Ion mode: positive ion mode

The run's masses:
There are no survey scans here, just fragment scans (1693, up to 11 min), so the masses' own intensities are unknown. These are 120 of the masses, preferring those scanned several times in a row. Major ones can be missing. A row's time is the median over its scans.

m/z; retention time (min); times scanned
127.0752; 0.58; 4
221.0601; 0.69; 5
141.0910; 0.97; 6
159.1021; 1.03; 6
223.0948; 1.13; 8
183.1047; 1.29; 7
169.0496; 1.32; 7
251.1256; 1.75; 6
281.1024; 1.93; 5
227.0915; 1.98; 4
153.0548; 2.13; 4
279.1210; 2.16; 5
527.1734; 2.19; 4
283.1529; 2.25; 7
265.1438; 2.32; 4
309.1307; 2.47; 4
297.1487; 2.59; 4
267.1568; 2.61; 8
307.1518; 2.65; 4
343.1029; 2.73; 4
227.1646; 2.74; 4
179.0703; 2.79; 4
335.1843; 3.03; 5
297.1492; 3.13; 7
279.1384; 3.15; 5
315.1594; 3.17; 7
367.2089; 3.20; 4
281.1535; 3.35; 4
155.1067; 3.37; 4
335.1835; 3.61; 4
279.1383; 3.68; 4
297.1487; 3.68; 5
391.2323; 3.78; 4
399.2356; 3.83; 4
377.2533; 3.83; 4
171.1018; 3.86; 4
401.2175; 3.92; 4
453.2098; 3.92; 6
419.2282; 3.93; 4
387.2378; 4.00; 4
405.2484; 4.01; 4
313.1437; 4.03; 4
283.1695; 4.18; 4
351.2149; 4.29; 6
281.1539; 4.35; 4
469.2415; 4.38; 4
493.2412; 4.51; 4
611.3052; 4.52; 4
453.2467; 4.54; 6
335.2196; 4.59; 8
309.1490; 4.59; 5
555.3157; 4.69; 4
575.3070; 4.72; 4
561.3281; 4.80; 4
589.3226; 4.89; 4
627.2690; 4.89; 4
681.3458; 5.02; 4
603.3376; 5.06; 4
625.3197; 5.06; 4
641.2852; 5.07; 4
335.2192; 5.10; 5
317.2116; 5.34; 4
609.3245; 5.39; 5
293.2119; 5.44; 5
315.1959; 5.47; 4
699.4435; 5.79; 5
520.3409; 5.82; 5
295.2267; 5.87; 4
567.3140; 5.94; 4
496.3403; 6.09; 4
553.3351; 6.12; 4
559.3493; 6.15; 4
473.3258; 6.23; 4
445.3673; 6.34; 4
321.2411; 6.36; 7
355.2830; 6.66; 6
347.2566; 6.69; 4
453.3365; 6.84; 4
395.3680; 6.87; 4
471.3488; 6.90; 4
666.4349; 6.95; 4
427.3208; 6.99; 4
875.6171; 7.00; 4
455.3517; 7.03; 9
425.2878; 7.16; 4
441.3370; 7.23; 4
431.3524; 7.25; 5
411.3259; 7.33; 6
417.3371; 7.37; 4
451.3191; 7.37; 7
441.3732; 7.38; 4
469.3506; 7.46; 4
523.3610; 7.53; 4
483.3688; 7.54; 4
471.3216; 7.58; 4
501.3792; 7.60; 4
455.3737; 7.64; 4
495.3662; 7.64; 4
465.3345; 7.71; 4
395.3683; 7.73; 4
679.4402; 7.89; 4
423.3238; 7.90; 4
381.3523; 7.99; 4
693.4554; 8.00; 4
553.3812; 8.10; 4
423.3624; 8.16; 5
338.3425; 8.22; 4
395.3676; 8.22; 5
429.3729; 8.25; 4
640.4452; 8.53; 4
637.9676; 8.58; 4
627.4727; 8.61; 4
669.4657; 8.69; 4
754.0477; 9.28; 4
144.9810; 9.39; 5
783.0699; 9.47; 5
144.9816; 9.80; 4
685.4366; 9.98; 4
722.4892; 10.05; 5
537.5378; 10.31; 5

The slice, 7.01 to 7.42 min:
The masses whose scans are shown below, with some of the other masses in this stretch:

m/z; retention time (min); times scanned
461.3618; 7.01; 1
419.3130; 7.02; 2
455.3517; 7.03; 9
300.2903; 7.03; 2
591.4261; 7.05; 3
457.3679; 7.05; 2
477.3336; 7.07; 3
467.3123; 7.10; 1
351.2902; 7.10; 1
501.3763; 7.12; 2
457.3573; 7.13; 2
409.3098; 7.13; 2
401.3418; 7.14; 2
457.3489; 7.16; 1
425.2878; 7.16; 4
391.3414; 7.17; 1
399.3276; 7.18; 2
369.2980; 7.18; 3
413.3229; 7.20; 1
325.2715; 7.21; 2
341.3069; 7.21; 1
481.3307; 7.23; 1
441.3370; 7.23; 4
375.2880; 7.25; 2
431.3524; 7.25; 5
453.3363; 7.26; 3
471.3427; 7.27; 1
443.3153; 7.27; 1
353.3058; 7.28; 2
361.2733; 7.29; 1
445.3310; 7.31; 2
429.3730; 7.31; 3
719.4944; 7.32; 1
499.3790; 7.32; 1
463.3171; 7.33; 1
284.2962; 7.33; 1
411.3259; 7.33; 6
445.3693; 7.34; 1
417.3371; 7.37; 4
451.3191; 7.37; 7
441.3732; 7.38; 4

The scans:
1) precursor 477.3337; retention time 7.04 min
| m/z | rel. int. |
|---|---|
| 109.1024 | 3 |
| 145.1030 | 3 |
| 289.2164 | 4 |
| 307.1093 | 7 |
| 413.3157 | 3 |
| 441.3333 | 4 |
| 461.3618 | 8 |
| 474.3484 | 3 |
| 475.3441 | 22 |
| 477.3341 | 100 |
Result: Tentative composition C30H46NaO3+.

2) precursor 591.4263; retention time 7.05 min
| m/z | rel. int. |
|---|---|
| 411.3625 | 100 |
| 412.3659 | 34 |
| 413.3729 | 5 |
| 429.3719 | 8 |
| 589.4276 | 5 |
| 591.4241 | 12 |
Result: Ion C35H59O7+, likely [M+H]+ of C35H58O7; structure open.
Fragment ions: 411.3625 C29H47O+ | 429.3719 C29H49O2+ | 591.4241 precursor
Possible structures for C35H58O7 [M+H]+ (probability): CCC(CCC(C)C1CCC2C3C(=O)C=C4CC(OC5OC(CO)C(O)C(O)C5O)CCC4(C)C3CCC12C)C(C)C, p=47% | something else, p=53%

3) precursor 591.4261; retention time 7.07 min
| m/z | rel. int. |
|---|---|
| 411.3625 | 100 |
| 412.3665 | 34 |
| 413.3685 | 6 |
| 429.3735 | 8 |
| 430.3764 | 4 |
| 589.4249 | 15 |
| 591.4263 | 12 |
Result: Ion C35H59O7+, likely [M+H]+ of C35H58O7; structure open.
Fragment ions: 411.3625 C29H47O+ | 429.3735 C29H49O2+ | 591.4263 precursor
Possible structures for C35H58O7 [M+H]+ (probability): CCC(CCC(C)C1CCC2C3C(=O)C=C4CC(OC5OC(CO)C(O)C(O)C5O)CCC4(C)C3CCC12C)C(C)C, p=47% | something else, p=53%

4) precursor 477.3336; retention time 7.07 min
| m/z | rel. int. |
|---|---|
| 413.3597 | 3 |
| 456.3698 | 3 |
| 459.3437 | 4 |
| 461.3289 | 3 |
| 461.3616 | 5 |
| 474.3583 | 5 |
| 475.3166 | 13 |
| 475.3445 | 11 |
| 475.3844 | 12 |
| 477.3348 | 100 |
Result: Tentative composition C30H46NaO3+. This scan alone may not settle the call.

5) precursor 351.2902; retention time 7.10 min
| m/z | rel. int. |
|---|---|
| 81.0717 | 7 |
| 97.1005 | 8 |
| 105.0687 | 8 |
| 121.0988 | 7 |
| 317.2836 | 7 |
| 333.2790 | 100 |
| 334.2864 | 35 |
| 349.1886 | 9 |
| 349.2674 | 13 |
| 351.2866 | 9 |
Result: Ion C22H39O3+, likely [M+H]+ of C22H38O3; structure open.
Fragment ions: 97.1005 C7H13+ | 105.0687 C8H9+ | 333.2790 C22H37O2+ loss of H2O | 334.2864 C22H38O2+• | 351.2866 precursor

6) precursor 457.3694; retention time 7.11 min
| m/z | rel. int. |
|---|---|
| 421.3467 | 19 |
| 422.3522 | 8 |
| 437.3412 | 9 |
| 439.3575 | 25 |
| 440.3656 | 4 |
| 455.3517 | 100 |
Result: Mass differences fit H2O to 439.3575, 2 H2O to 421.3467. Formula candidates: C30H49O3+ 0.79. If C30H49O3+: fragment formulas: 439.3575 C30H47O2+, 421.3467 C30H45O+.

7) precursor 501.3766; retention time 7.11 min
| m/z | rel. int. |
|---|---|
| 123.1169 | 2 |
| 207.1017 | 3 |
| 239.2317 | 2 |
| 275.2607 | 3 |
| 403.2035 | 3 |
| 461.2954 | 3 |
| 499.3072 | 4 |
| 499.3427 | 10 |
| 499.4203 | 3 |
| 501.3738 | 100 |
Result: Ion formula C26H54NaO7+; adduct and structure open. This ion alone may not settle the call.

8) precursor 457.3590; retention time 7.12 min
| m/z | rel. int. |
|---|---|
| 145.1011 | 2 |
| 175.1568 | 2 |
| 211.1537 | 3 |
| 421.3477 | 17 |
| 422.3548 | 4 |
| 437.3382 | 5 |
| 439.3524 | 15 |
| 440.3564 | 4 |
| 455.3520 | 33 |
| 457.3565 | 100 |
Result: Tentative composition C30H47O3+. What was isolated is the M+2 isotope of that ion.

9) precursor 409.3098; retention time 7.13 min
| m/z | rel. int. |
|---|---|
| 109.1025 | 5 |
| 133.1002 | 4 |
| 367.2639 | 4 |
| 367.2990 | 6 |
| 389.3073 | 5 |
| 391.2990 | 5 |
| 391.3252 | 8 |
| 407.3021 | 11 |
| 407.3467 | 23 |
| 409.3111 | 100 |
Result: Tentative composition C28H41O2+.

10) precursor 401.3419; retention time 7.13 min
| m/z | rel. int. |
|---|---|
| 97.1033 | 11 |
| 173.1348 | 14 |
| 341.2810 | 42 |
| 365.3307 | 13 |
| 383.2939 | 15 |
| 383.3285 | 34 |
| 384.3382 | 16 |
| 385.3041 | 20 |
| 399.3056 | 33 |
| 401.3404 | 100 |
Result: Tentative composition C27H45O2+.

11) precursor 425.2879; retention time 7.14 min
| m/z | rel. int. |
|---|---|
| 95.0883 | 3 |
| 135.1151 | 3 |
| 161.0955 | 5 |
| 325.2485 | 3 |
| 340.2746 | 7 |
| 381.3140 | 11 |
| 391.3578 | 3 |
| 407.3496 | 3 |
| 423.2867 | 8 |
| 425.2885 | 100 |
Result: Unassigned.

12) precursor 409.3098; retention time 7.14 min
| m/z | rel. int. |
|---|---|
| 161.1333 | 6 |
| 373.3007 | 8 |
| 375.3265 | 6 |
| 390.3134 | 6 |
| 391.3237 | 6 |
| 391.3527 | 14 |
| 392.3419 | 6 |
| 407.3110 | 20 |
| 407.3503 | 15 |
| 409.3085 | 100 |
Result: No annotation.

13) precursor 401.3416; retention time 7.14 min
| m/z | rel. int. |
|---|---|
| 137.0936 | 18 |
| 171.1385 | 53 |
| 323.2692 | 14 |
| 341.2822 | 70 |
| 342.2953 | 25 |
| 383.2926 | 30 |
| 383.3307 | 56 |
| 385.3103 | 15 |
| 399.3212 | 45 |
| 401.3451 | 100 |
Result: Mass differences fit H2O to 383.3307.

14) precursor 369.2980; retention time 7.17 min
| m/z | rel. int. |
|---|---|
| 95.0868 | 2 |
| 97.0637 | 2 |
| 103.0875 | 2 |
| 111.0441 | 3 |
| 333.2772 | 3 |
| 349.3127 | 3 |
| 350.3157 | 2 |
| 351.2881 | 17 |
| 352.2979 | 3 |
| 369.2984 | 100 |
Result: Ion formula C20H42NaO4+; adduct and structure open. This ion alone may not settle the call.

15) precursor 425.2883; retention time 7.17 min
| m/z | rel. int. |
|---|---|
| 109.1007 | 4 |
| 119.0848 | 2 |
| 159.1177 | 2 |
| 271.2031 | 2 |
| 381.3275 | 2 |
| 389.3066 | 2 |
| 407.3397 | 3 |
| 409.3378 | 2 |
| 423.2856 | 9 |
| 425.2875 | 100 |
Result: By mass alone: 119.0848 C9H11+, 109.1007 C8H13+.

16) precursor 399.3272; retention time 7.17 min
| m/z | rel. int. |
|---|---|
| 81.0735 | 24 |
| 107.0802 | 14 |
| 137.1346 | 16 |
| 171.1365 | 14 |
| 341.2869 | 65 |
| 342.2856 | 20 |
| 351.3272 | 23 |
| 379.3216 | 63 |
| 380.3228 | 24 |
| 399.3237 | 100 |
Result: Mass differences fit HF to 379.3216.

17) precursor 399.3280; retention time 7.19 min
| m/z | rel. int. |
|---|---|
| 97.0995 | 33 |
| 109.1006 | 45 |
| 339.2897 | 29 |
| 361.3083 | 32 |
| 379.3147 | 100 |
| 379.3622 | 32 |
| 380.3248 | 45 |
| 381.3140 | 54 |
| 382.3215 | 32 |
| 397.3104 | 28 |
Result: By mass alone: 109.1006 C8H13+.

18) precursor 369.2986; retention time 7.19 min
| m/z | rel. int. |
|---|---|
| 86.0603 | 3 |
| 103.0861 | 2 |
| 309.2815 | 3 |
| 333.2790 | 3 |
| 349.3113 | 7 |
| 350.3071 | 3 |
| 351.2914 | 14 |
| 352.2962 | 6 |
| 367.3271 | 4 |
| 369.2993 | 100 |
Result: By mass alone: 103.0861 C4H11N2O+, 86.0603 C4H8NO+.

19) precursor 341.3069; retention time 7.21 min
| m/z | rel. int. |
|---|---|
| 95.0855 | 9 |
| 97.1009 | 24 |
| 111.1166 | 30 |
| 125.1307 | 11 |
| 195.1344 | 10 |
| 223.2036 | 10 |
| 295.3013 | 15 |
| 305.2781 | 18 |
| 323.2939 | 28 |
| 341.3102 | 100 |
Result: Mass differences fit CH2O2 to 295.3013. By mass alone: 111.1166 C8H15+, 97.1009 C7H13+, 95.0855 C7H11+.

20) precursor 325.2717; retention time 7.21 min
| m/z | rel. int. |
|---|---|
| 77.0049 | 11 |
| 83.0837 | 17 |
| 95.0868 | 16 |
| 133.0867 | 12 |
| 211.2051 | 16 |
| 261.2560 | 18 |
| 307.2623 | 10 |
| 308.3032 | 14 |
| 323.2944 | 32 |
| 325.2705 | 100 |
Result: Ion formula C18H38NaO3+; adduct and structure open. This ion alone may not settle the call.

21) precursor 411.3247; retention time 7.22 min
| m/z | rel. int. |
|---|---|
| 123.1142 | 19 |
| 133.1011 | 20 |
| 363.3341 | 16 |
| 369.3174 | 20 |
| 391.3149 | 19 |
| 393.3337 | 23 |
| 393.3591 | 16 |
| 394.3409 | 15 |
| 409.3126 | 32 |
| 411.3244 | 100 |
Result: Tentative composition C28H43O2+. This scan alone may not settle the call.

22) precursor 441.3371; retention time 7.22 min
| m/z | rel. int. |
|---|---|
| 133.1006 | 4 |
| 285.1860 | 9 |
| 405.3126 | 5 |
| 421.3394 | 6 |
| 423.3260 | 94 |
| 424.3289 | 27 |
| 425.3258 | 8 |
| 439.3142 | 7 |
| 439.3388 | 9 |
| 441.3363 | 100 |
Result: Ion C29H45O3+, likely [M+H]+ of C29H44O3; structure open.
Fragment ions: 133.1006 C10H13+ | 405.3126 C29H41O+ loss of 2 H2O | 423.3260 C29H43O2+ loss of H2O | 441.3363 precursor

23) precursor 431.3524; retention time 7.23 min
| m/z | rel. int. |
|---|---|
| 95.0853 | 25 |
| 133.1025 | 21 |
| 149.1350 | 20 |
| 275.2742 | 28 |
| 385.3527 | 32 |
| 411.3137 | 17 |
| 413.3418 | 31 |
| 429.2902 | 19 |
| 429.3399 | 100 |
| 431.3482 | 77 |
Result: Mass differences fit H2O to 413.3418. By mass alone: 95.0853 C7H11+.

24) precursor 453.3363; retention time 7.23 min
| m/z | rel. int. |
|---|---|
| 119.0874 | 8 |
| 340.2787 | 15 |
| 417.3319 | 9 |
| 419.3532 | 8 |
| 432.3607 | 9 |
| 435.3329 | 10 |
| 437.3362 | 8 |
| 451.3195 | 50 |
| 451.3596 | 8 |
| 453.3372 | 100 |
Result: Ion formula C30H45O3+; adduct and structure open.

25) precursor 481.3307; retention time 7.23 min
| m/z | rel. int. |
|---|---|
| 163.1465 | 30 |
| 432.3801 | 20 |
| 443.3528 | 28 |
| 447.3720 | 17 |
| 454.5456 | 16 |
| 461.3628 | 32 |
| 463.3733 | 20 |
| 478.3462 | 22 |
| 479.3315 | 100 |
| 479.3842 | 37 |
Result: No confident match or formula.

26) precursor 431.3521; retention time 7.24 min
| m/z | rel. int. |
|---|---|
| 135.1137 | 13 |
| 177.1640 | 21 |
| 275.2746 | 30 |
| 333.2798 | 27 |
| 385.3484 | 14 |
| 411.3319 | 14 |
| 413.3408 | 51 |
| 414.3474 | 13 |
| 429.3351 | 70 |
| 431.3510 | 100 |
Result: Ion formula C28H47O3+; adduct and structure open.

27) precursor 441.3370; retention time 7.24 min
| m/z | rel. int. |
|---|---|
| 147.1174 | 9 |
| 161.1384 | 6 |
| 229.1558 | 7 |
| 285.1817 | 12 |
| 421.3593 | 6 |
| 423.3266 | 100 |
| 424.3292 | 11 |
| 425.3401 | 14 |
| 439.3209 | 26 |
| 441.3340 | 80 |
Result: Ion formula C29H45O3+; adduct and structure open.
Fragment ions: 147.1174 C11H15+ | 423.3266 C29H43O2+ loss of H2O | 441.3340 precursor

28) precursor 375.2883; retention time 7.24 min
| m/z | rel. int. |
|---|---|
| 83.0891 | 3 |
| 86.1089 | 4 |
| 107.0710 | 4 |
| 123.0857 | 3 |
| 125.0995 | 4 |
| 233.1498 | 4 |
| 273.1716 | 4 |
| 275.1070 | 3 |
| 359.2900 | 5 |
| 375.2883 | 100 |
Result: Tentative composition C22H40NaO3+. This ion alone may not settle the call.

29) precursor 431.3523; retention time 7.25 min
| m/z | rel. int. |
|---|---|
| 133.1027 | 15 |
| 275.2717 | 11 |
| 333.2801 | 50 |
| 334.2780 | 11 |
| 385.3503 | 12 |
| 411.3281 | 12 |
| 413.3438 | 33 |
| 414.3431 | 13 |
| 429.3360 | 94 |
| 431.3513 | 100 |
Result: Tentative composition C28H47O3+.

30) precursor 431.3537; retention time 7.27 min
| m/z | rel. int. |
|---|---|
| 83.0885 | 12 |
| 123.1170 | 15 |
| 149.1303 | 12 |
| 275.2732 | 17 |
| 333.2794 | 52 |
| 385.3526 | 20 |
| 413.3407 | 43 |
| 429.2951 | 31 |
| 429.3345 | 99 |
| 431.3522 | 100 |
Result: Ion formula C28H47O3+; adduct and structure open. This scan alone may not settle the call.

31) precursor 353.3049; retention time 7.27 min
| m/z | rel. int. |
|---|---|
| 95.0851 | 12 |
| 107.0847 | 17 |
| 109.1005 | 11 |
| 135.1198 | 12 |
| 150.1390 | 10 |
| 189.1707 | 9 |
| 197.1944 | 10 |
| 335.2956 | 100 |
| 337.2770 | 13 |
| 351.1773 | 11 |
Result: Ion formula C22H41O3+; adduct and structure open.

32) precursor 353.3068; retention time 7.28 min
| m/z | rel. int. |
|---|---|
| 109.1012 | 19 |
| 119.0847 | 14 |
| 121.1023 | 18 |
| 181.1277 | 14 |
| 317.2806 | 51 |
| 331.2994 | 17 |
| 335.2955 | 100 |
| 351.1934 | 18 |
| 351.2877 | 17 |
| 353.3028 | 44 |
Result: Ion formula C22H41O3+; adduct and structure open. This scan alone may not settle the call.

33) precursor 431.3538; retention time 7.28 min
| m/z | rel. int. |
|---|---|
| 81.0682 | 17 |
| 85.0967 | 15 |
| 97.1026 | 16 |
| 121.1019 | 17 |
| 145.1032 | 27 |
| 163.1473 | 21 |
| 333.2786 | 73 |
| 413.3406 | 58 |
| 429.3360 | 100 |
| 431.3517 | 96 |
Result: Ion formula C28H47O3+; adduct and structure open. This scan alone may not settle the call.

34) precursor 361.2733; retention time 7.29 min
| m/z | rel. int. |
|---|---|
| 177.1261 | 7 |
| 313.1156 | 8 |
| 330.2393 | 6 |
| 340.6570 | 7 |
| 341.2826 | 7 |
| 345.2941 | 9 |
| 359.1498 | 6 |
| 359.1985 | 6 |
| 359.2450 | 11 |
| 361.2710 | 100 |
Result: Tentative composition C23H37O3+.

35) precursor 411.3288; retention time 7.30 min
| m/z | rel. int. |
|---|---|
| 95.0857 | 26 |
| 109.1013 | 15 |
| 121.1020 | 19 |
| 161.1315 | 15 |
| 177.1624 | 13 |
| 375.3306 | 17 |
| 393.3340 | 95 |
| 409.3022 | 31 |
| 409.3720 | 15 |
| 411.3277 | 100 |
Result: By mass alone: 161.1315 C12H17+, 109.1013 C8H13+, 95.0857 C7H11+.

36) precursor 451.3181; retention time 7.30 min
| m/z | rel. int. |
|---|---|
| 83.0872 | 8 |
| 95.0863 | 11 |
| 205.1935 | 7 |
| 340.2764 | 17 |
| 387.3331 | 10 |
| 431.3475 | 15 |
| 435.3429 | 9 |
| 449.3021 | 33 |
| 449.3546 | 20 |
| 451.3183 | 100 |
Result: Tentative composition C28H44NaO3+.

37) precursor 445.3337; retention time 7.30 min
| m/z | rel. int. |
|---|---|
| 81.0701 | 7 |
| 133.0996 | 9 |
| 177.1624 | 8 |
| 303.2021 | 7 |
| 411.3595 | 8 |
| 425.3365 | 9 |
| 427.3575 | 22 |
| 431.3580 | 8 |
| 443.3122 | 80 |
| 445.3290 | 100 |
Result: By mass alone: 81.0701 C6H9+.

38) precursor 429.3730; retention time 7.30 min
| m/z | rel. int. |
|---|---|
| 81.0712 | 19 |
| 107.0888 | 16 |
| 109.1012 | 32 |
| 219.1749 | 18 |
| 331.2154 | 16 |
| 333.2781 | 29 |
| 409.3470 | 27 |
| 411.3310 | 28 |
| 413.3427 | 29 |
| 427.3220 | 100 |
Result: Tentative composition C29H49O2+.

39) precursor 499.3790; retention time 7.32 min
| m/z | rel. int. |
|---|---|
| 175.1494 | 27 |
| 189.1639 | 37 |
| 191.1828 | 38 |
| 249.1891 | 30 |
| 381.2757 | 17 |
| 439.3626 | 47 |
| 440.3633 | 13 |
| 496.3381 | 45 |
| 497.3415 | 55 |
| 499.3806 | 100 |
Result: Unknown.

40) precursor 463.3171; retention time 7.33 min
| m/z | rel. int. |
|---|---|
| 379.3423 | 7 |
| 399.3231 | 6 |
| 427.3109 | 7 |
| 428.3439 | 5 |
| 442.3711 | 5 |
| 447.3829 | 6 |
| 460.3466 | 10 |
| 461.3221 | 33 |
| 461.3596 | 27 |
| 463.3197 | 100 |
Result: Tentative composition C29H44NaO3+. This ion alone may not settle the call.

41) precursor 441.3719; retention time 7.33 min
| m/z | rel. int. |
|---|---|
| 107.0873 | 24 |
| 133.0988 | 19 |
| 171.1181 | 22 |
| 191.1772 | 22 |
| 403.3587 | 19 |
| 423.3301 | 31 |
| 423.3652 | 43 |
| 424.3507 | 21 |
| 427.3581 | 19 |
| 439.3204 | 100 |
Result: Tentative composition C30H49O2+.

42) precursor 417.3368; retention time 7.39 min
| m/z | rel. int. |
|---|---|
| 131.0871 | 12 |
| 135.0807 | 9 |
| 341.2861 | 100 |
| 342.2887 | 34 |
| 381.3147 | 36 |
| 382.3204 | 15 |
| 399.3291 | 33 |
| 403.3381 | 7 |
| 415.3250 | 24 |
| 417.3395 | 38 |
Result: Ion C27H45O3+, likely [M+H]+ of C27H44O3; structure open.

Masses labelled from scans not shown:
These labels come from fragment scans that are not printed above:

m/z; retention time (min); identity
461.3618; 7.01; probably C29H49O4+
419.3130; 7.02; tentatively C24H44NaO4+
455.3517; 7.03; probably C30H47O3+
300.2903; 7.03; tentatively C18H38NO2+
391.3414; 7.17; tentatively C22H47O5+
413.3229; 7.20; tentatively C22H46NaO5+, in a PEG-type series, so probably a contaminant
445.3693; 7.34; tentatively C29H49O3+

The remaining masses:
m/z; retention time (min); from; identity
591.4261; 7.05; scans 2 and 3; probably C35H58O7 [M+H]+
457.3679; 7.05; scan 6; unassigned
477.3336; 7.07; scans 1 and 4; tentatively C30H46NaO3+
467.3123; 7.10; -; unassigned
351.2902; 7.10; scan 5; probably C22H38O3 [M+H]+
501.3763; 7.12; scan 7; probably C26H54NaO7+, in a PEG-type series, so probably a contaminant
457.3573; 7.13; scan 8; perhaps an isotope peak of C30H47O3+
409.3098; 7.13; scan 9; tentatively C28H41O2+
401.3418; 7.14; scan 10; tentatively C27H45O2+
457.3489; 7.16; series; likely a PEG-type polymer or detergent, one of a series 44.026 Da apart in neutral mass
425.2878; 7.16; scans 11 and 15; unassigned
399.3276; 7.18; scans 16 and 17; unassigned
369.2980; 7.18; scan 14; probably C20H42NaO4+, in a PEG-type series, so probably a contaminant
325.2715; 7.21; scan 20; probably C18H38NaO3+, in a PEG-type series, so probably a contaminant
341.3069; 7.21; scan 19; unassigned
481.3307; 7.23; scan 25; unassigned
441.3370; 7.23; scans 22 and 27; probably C29H44O3 [M+H]+
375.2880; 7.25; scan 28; tentatively C22H40NaO3+
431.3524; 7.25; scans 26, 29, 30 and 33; probably C28H47O3+
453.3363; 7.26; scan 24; probably C30H45O3+
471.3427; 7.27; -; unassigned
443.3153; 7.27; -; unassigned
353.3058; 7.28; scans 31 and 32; probably C22H41O3+
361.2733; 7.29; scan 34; tentatively C23H37O3+
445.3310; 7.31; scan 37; unassigned
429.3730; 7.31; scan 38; tentatively C29H49O2+
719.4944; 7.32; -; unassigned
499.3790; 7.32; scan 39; unassigned
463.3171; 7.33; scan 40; tentatively C29H44NaO3+
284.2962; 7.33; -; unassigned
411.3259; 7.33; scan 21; tentatively C28H43O2+
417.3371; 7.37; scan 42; probably C27H44O3 [M+H]+
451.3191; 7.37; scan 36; tentatively C28H44NaO3+
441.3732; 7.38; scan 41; tentatively C30H49O2+